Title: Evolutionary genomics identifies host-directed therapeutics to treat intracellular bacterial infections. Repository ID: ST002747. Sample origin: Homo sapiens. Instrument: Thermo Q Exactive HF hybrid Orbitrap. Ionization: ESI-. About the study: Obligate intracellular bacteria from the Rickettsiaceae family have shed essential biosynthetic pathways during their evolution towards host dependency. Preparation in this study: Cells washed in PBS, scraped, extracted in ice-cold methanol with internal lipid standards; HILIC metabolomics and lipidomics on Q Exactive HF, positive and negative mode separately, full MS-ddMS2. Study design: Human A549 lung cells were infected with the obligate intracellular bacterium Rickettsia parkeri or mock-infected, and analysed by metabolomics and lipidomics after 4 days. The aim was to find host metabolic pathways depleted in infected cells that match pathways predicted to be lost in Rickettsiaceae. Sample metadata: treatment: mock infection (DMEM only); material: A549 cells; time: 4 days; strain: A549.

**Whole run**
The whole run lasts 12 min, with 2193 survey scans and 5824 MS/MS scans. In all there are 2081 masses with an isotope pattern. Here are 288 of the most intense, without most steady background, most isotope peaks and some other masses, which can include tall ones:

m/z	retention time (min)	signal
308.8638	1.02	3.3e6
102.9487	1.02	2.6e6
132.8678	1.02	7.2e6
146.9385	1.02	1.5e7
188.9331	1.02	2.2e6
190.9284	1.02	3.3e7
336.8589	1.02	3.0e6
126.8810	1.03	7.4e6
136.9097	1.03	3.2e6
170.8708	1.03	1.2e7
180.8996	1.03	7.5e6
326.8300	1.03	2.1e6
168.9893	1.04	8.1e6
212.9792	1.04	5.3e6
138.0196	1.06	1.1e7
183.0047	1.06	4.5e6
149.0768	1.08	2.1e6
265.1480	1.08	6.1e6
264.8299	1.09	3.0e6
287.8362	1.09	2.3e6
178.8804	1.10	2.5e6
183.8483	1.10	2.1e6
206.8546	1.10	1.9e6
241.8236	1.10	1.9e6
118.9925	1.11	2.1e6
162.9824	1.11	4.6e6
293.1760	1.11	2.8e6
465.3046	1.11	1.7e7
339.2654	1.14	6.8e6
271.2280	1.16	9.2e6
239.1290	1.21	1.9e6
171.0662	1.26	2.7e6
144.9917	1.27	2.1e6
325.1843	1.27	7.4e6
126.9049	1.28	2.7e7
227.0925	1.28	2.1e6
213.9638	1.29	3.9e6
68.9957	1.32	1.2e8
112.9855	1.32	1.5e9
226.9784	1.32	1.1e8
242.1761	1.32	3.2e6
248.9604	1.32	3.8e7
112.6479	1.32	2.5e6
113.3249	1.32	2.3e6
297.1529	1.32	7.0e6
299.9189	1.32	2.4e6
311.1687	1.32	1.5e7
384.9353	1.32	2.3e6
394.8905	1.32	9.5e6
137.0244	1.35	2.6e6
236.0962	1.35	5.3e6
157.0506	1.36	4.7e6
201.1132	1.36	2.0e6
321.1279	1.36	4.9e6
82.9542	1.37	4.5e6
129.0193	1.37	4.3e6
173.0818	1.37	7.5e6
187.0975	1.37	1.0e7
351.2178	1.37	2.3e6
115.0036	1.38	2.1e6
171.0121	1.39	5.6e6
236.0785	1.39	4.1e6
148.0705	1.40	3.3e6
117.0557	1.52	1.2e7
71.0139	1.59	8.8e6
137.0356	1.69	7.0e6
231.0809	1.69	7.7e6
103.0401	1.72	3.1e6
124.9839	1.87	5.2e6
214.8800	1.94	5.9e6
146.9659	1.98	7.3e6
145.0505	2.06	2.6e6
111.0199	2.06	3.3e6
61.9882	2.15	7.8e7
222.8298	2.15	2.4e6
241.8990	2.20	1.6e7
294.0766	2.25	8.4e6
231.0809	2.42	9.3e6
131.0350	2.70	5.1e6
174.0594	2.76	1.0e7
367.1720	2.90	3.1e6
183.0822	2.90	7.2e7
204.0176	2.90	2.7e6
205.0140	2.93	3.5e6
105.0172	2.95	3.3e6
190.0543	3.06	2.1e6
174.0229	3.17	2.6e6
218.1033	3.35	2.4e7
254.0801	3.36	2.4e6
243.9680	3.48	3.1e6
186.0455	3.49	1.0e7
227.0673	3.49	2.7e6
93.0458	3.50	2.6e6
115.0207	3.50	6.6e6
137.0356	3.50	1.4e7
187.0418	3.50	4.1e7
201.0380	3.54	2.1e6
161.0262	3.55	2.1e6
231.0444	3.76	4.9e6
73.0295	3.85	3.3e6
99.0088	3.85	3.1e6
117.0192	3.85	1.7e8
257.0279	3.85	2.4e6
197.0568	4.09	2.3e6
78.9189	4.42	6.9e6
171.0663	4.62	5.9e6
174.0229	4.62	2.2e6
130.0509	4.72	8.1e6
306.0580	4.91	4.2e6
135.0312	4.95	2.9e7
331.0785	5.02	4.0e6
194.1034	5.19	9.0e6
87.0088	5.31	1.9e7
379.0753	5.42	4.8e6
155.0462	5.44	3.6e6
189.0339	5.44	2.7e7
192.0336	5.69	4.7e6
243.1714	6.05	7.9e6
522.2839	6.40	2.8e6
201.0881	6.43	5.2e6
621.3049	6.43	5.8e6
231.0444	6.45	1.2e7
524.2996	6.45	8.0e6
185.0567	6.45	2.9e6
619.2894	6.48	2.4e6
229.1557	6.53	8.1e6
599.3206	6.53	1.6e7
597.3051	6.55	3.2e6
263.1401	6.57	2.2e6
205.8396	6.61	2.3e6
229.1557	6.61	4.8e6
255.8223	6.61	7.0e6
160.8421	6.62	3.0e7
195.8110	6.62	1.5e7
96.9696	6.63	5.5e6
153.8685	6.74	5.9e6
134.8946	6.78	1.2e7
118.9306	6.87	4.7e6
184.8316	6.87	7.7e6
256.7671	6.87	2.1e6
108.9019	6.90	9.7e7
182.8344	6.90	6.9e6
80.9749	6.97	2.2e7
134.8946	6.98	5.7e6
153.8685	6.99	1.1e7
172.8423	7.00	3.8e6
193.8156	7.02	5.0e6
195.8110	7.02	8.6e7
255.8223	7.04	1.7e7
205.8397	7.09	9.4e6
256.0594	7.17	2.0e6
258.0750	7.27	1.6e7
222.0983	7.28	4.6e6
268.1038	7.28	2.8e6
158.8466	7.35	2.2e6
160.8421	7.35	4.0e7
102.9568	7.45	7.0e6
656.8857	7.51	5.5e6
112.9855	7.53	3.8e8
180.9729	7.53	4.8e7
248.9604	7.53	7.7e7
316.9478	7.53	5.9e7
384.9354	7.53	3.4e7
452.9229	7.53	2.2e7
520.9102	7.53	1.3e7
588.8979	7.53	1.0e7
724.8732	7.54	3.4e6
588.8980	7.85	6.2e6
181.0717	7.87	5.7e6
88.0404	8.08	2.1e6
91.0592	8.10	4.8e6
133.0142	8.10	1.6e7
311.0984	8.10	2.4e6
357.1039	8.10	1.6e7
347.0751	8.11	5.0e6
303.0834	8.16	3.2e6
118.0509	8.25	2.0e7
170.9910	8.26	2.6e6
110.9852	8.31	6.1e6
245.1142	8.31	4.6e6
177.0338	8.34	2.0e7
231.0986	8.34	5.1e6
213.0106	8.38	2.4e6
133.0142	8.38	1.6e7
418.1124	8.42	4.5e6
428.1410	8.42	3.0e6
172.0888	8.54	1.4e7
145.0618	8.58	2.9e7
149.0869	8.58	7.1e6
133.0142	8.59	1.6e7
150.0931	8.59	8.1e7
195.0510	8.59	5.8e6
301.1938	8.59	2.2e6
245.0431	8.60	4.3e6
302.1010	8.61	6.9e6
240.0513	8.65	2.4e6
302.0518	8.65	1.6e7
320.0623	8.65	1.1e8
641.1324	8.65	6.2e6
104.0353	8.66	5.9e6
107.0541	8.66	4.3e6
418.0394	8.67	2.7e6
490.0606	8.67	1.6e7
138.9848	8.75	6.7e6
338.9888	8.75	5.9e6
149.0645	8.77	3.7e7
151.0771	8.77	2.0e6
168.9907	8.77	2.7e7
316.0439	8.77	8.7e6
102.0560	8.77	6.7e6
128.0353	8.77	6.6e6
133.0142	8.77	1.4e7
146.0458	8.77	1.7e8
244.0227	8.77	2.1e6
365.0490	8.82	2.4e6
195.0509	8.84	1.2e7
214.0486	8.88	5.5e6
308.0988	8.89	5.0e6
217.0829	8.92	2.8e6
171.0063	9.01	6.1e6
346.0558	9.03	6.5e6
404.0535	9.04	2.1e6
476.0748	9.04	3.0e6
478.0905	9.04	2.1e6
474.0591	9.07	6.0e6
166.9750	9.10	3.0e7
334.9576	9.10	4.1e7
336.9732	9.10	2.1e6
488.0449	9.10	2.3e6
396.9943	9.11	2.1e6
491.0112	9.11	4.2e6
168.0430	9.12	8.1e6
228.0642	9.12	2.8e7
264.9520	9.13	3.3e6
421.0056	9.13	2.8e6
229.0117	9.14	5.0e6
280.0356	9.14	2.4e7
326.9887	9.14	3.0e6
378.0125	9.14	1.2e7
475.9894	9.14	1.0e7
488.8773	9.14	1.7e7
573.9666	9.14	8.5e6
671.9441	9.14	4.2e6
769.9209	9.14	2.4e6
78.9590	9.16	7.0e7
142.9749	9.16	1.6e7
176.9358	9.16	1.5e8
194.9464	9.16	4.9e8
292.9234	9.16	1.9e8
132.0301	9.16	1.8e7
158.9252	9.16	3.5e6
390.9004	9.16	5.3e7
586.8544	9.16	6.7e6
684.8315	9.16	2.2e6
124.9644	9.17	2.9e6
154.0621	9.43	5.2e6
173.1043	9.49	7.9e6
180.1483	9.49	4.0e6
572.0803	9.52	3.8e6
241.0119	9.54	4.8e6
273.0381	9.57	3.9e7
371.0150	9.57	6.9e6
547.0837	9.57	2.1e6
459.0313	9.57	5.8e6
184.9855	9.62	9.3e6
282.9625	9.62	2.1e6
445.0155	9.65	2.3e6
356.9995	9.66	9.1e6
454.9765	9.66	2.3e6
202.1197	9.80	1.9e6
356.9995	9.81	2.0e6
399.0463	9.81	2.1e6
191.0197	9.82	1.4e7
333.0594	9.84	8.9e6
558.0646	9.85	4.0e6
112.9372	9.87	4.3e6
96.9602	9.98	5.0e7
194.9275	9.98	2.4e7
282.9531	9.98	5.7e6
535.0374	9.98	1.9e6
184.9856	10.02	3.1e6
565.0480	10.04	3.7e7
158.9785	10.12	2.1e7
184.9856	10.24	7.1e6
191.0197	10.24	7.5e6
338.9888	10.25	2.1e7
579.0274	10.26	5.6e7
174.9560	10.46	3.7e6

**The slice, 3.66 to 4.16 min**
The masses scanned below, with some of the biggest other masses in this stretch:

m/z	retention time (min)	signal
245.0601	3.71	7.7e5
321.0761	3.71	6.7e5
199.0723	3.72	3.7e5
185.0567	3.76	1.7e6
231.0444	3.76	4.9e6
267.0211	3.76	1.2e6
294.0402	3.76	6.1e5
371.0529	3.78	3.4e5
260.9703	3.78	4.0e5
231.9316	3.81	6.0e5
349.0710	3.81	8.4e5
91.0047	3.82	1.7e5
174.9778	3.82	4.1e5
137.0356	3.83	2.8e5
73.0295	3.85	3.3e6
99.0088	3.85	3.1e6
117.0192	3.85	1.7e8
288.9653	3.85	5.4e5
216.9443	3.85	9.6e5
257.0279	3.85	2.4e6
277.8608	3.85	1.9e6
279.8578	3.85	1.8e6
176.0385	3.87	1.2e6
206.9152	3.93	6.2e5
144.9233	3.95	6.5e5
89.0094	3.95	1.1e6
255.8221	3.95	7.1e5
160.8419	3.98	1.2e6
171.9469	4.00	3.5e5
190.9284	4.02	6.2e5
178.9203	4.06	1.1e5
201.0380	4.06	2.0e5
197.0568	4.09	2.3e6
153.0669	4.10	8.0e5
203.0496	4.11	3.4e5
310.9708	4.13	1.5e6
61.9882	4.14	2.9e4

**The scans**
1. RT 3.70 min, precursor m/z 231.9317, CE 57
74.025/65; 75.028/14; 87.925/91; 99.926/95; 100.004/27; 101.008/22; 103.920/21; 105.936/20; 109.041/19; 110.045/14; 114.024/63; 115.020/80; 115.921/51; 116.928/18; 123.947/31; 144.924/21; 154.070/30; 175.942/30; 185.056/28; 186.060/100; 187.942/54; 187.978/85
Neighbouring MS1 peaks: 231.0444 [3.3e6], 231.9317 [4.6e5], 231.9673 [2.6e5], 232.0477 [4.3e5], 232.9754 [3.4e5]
Reads as inorganic or metal-containing ion. Confidence 0.80. The spectrum may be mixed.

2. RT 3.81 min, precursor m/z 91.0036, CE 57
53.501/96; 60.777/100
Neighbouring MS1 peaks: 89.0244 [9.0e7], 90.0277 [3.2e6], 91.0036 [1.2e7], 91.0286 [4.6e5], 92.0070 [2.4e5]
Ion formula probably C2H3O4-. A better scan would help confirm this.

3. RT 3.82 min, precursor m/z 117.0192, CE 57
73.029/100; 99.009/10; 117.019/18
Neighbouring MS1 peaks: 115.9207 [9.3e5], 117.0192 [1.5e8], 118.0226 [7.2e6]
Composition C4H5O4-; not identified further. Confidence 1.00.
Peak formulas, by exact mass: 73.029 C3H5O2- (loss of CO2) | 99.009 C4H3O3- (loss of H2O) | 117.019 precursor

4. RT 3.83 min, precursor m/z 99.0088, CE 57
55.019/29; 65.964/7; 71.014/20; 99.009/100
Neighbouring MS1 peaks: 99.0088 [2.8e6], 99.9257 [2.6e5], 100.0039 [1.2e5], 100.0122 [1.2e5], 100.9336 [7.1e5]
Likely formula C4H4O3 ([M-H]-, ion C4H3O3-). Confidence 0.96.
Peak formulas, by exact mass: 55.019 C3H3O- (loss of CO2) | 71.014 C3H3O2- (loss of CO) | 99.009 precursor
Chance of each structure for C4H4O3 [M-H]-: Succinic anhydride, O=C1CCC(=O)O1 (0.39) | 3-acetyloxiran-2-one, CC(=O)C1OC1=O (0.08) | 4-methyloxetane-2,3-dione, CC1OC(=O)C1=O (in silico) (0.03) | other (0.50)

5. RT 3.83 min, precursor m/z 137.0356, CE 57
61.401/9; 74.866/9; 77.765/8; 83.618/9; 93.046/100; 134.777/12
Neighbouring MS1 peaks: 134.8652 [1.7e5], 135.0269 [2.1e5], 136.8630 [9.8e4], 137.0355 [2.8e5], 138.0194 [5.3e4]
Composition C6H5N2O2-; not identified further. A better scan would help confirm this. Confidence 0.98.
Peak formulas, by exact mass: 93.046 C5H5N2- (loss of CO2)

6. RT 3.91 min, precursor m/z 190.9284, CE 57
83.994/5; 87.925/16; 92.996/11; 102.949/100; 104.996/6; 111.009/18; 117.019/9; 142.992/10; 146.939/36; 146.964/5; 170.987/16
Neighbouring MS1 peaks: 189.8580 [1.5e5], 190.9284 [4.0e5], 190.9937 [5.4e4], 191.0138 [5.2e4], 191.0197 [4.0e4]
Reads as inorganic or metal-containing ion. Confidence 0.80.

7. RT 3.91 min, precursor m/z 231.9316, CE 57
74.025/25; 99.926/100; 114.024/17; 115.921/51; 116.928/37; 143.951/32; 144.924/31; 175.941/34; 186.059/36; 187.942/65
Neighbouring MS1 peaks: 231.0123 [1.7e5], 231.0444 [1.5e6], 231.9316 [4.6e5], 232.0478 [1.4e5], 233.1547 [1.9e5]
Reads as inorganic or metal-containing ion. Confidence 0.80.

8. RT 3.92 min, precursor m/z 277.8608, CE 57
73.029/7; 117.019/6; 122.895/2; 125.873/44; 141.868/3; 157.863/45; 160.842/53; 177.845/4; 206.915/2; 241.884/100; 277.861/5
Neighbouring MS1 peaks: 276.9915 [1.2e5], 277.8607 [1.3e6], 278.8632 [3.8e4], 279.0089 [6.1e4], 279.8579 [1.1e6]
Reads as inorganic or metal-containing ion. Confidence 0.80.

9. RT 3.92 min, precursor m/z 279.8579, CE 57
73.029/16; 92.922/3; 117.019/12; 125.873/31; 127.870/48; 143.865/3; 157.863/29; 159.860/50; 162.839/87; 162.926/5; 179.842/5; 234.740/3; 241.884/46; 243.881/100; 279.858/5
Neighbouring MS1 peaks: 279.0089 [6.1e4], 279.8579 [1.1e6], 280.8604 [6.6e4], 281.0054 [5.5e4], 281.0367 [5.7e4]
Reads as inorganic or metal-containing ion. Confidence 0.80.

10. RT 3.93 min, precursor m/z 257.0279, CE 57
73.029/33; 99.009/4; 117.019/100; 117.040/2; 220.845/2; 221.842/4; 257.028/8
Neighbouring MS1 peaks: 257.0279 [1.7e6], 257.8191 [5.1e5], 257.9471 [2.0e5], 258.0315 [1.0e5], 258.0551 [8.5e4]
Reads as inorganic or metal-containing ion. A better scan would help confirm this. Confidence 0.78.

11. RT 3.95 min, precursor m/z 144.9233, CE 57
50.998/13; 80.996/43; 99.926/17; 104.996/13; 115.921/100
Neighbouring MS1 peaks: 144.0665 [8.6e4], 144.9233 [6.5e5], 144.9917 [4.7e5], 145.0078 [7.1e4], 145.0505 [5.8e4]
Probably not a sample metabolite as such: iron adduct ion, FeC2HO4-. A better scan would help confirm this. Confidence 0.94.

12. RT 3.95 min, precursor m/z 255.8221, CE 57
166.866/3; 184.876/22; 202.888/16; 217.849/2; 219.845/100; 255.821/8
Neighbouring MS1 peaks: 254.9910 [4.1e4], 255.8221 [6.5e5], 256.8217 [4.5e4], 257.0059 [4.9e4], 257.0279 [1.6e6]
Reads as inorganic or metal-containing ion. Confidence 0.80.

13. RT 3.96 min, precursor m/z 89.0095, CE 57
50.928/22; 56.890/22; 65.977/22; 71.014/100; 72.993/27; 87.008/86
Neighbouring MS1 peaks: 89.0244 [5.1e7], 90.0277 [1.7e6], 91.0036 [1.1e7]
No confident formula. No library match. The spectrum may be mixed.

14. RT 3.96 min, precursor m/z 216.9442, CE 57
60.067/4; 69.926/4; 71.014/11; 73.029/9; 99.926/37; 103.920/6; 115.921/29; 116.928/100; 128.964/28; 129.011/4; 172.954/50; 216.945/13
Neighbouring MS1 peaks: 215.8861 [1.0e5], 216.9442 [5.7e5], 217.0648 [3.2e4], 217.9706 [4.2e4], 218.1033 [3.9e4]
Reads as inorganic or metal-containing ion. Confidence 0.80.

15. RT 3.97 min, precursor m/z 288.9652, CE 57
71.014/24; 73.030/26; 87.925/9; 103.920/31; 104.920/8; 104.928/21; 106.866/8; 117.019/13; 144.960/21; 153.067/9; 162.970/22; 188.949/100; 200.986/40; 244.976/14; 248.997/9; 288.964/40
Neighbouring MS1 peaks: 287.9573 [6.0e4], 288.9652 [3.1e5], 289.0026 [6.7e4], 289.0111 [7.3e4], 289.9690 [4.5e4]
Reads as inorganic or metal-containing ion. Confidence 0.80.

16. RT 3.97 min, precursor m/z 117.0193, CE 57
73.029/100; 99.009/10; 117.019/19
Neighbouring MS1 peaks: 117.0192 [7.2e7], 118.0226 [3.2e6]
Composition C4H5O4-; not identified further. Confidence 1.00.
Peak formulas, by exact mass: 73.029 C3H5O2- (loss of CO2) | 99.009 C4H3O3- (loss of H2O) | 117.019 precursor

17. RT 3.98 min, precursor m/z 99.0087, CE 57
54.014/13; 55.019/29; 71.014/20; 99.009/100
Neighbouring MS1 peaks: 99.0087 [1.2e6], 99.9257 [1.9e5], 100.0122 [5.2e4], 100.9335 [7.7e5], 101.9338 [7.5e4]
Appears at about the same time as scan 16, which has this ion among its fragments, so it may be a piece formed before the scan. From this scan alone: Likely formula C4H4O3 ([M-H]-, ion C4H3O3-). Confidence 0.96.
Peak formulas, by exact mass: 55.019 C3H3O- (loss of CO2) | 71.014 C3H3O2- (loss of CO) | 99.009 precursor
Chance of each structure for C4H4O3 [M-H]-: Succinic anhydride, O=C1CCC(=O)O1 (0.39) | other (0.61)

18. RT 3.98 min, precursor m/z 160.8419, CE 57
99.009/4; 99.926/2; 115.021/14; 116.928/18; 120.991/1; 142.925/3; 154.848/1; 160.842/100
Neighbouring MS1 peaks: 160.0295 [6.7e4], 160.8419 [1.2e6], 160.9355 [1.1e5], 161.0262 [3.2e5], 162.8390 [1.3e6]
Reads as inorganic or metal-containing ion. Confidence 0.80.

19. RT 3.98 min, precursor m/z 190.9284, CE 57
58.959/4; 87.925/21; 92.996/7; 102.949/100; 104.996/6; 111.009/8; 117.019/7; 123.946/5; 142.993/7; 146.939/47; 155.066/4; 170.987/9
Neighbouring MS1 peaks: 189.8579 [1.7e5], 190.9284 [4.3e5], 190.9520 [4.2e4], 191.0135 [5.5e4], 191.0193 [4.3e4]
Reads as inorganic or metal-containing ion. Confidence 0.80.

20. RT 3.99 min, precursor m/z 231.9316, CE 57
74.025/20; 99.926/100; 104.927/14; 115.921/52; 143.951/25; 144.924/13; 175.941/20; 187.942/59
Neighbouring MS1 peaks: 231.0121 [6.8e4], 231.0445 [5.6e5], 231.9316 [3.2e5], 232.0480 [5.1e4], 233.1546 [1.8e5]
Reads as inorganic or metal-containing ion. Confidence 0.80.

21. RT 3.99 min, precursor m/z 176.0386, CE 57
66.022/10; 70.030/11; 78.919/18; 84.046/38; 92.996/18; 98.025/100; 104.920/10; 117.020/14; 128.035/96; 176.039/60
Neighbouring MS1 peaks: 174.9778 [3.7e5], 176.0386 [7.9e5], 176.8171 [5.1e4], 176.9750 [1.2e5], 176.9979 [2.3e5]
[M-H]- of C6H11NO3S, probably N-formyl-l-methionine, CSCCC(NC=O)C(=O)O. Confidence 0.72. Likely class: Carboxylic acids and derivatives.
Peak formulas, by exact mass: 70.030 C3H4NO- | 84.046 C4H6NO- (loss of C2H4O2S) | 98.025 C4H4NO2- (loss of C2H6OS) | 128.035 C5H6NO3- (loss of CH4S) | 176.039 precursor
Chance of each structure for C6H11NO3S [M-H]-: N-formyl-l-methionine, CSCCC(NC=O)C(=O)O (0.72) | other (0.28)

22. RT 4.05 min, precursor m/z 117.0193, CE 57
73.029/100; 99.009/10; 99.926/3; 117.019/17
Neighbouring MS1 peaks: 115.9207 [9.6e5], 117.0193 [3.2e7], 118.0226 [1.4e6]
Composition C4H5O4-; not identified further. Confidence 1.00.
Peak formulas, by exact mass: 73.029 C3H5O2- (loss of CO2) | 99.009 C4H3O3- (loss of H2O) | 117.019 precursor

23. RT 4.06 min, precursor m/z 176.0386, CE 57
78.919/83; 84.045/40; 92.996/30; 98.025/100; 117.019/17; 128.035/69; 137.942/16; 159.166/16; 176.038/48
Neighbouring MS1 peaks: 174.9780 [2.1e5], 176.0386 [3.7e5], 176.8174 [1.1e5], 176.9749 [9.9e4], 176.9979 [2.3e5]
Composition C6H10NO3S-; not identified further. Confidence 1.00. Likely class: Carboxylic acids and derivatives.
Peak formulas, by exact mass: 84.045 C4H6NO- (loss of C2H4O2S) | 98.025 C4H4NO2- (loss of C2H6OS) | 128.035 C5H6NO3- (loss of CH4S) | 176.038 precursor

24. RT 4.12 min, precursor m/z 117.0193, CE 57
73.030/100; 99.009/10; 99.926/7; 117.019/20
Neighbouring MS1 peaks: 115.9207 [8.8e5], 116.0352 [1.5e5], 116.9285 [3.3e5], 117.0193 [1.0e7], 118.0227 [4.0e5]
Composition C4H5O4-; not identified further. Confidence 1.00.
Peak formulas, by exact mass: 73.030 C3H5O2- (loss of CO2) | 99.009 C4H3O3- (loss of H2O) | 117.019 precursor

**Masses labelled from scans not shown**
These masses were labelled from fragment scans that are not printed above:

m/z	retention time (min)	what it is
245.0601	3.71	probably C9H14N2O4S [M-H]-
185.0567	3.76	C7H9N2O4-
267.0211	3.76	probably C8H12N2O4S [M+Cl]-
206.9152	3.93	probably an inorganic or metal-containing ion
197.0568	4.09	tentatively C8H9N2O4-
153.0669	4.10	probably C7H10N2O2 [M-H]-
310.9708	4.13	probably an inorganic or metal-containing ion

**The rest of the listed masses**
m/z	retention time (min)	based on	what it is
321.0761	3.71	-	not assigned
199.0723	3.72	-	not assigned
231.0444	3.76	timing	probably [M-H]- of the molecule that gives 267.0211 (C8H12N2O4S)
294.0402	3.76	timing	probably [M+NO3]- of the molecule that gives 267.0211 (C8H12N2O4S)
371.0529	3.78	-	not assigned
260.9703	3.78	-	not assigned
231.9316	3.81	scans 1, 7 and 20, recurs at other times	probably an inorganic or metal-containing ion (perhaps background, or a peak's tail)
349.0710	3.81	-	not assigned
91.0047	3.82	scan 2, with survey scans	probably an isotope peak of 89.0081, and not the ion that its scan alone suggests
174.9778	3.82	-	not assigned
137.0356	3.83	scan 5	probably C6H5N2O2-
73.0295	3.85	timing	probably an in-source fragment of the molecule that gives 117.0192 (C4H5O4-)
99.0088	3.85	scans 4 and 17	probably C4H4O3 [M-H]-
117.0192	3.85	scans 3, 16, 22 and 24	C4H5O4-
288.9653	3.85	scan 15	probably an inorganic or metal-containing ion
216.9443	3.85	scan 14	probably an inorganic or metal-containing ion
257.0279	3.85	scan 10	probably an inorganic or metal-containing ion
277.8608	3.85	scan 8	probably an inorganic or metal-containing ion
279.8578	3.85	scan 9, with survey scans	probably an isotope peak of 277.8608
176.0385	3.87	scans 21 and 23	likely N-formyl-l-methionine, C6H11NO3S [M-H]-
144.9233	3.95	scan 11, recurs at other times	probably an iron adduct ion (perhaps background, or a peak's tail)
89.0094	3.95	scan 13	not assigned
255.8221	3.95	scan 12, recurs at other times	probably an inorganic or metal-containing ion (perhaps background, or a peak's tail)
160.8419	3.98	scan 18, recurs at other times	probably an inorganic or metal-containing ion (perhaps background, or a peak's tail)
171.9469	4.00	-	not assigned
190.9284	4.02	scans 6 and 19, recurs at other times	probably an inorganic or metal-containing ion (perhaps background, or a peak's tail)
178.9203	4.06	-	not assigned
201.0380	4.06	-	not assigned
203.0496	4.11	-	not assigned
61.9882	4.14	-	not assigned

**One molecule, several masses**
- At 3.76 min, 3 masses probably come from one molecule, C8H12N2O4S: 267.0211 [M+Cl]-, 231.0444 [M-H]- and 294.0402 [M+NO3]-.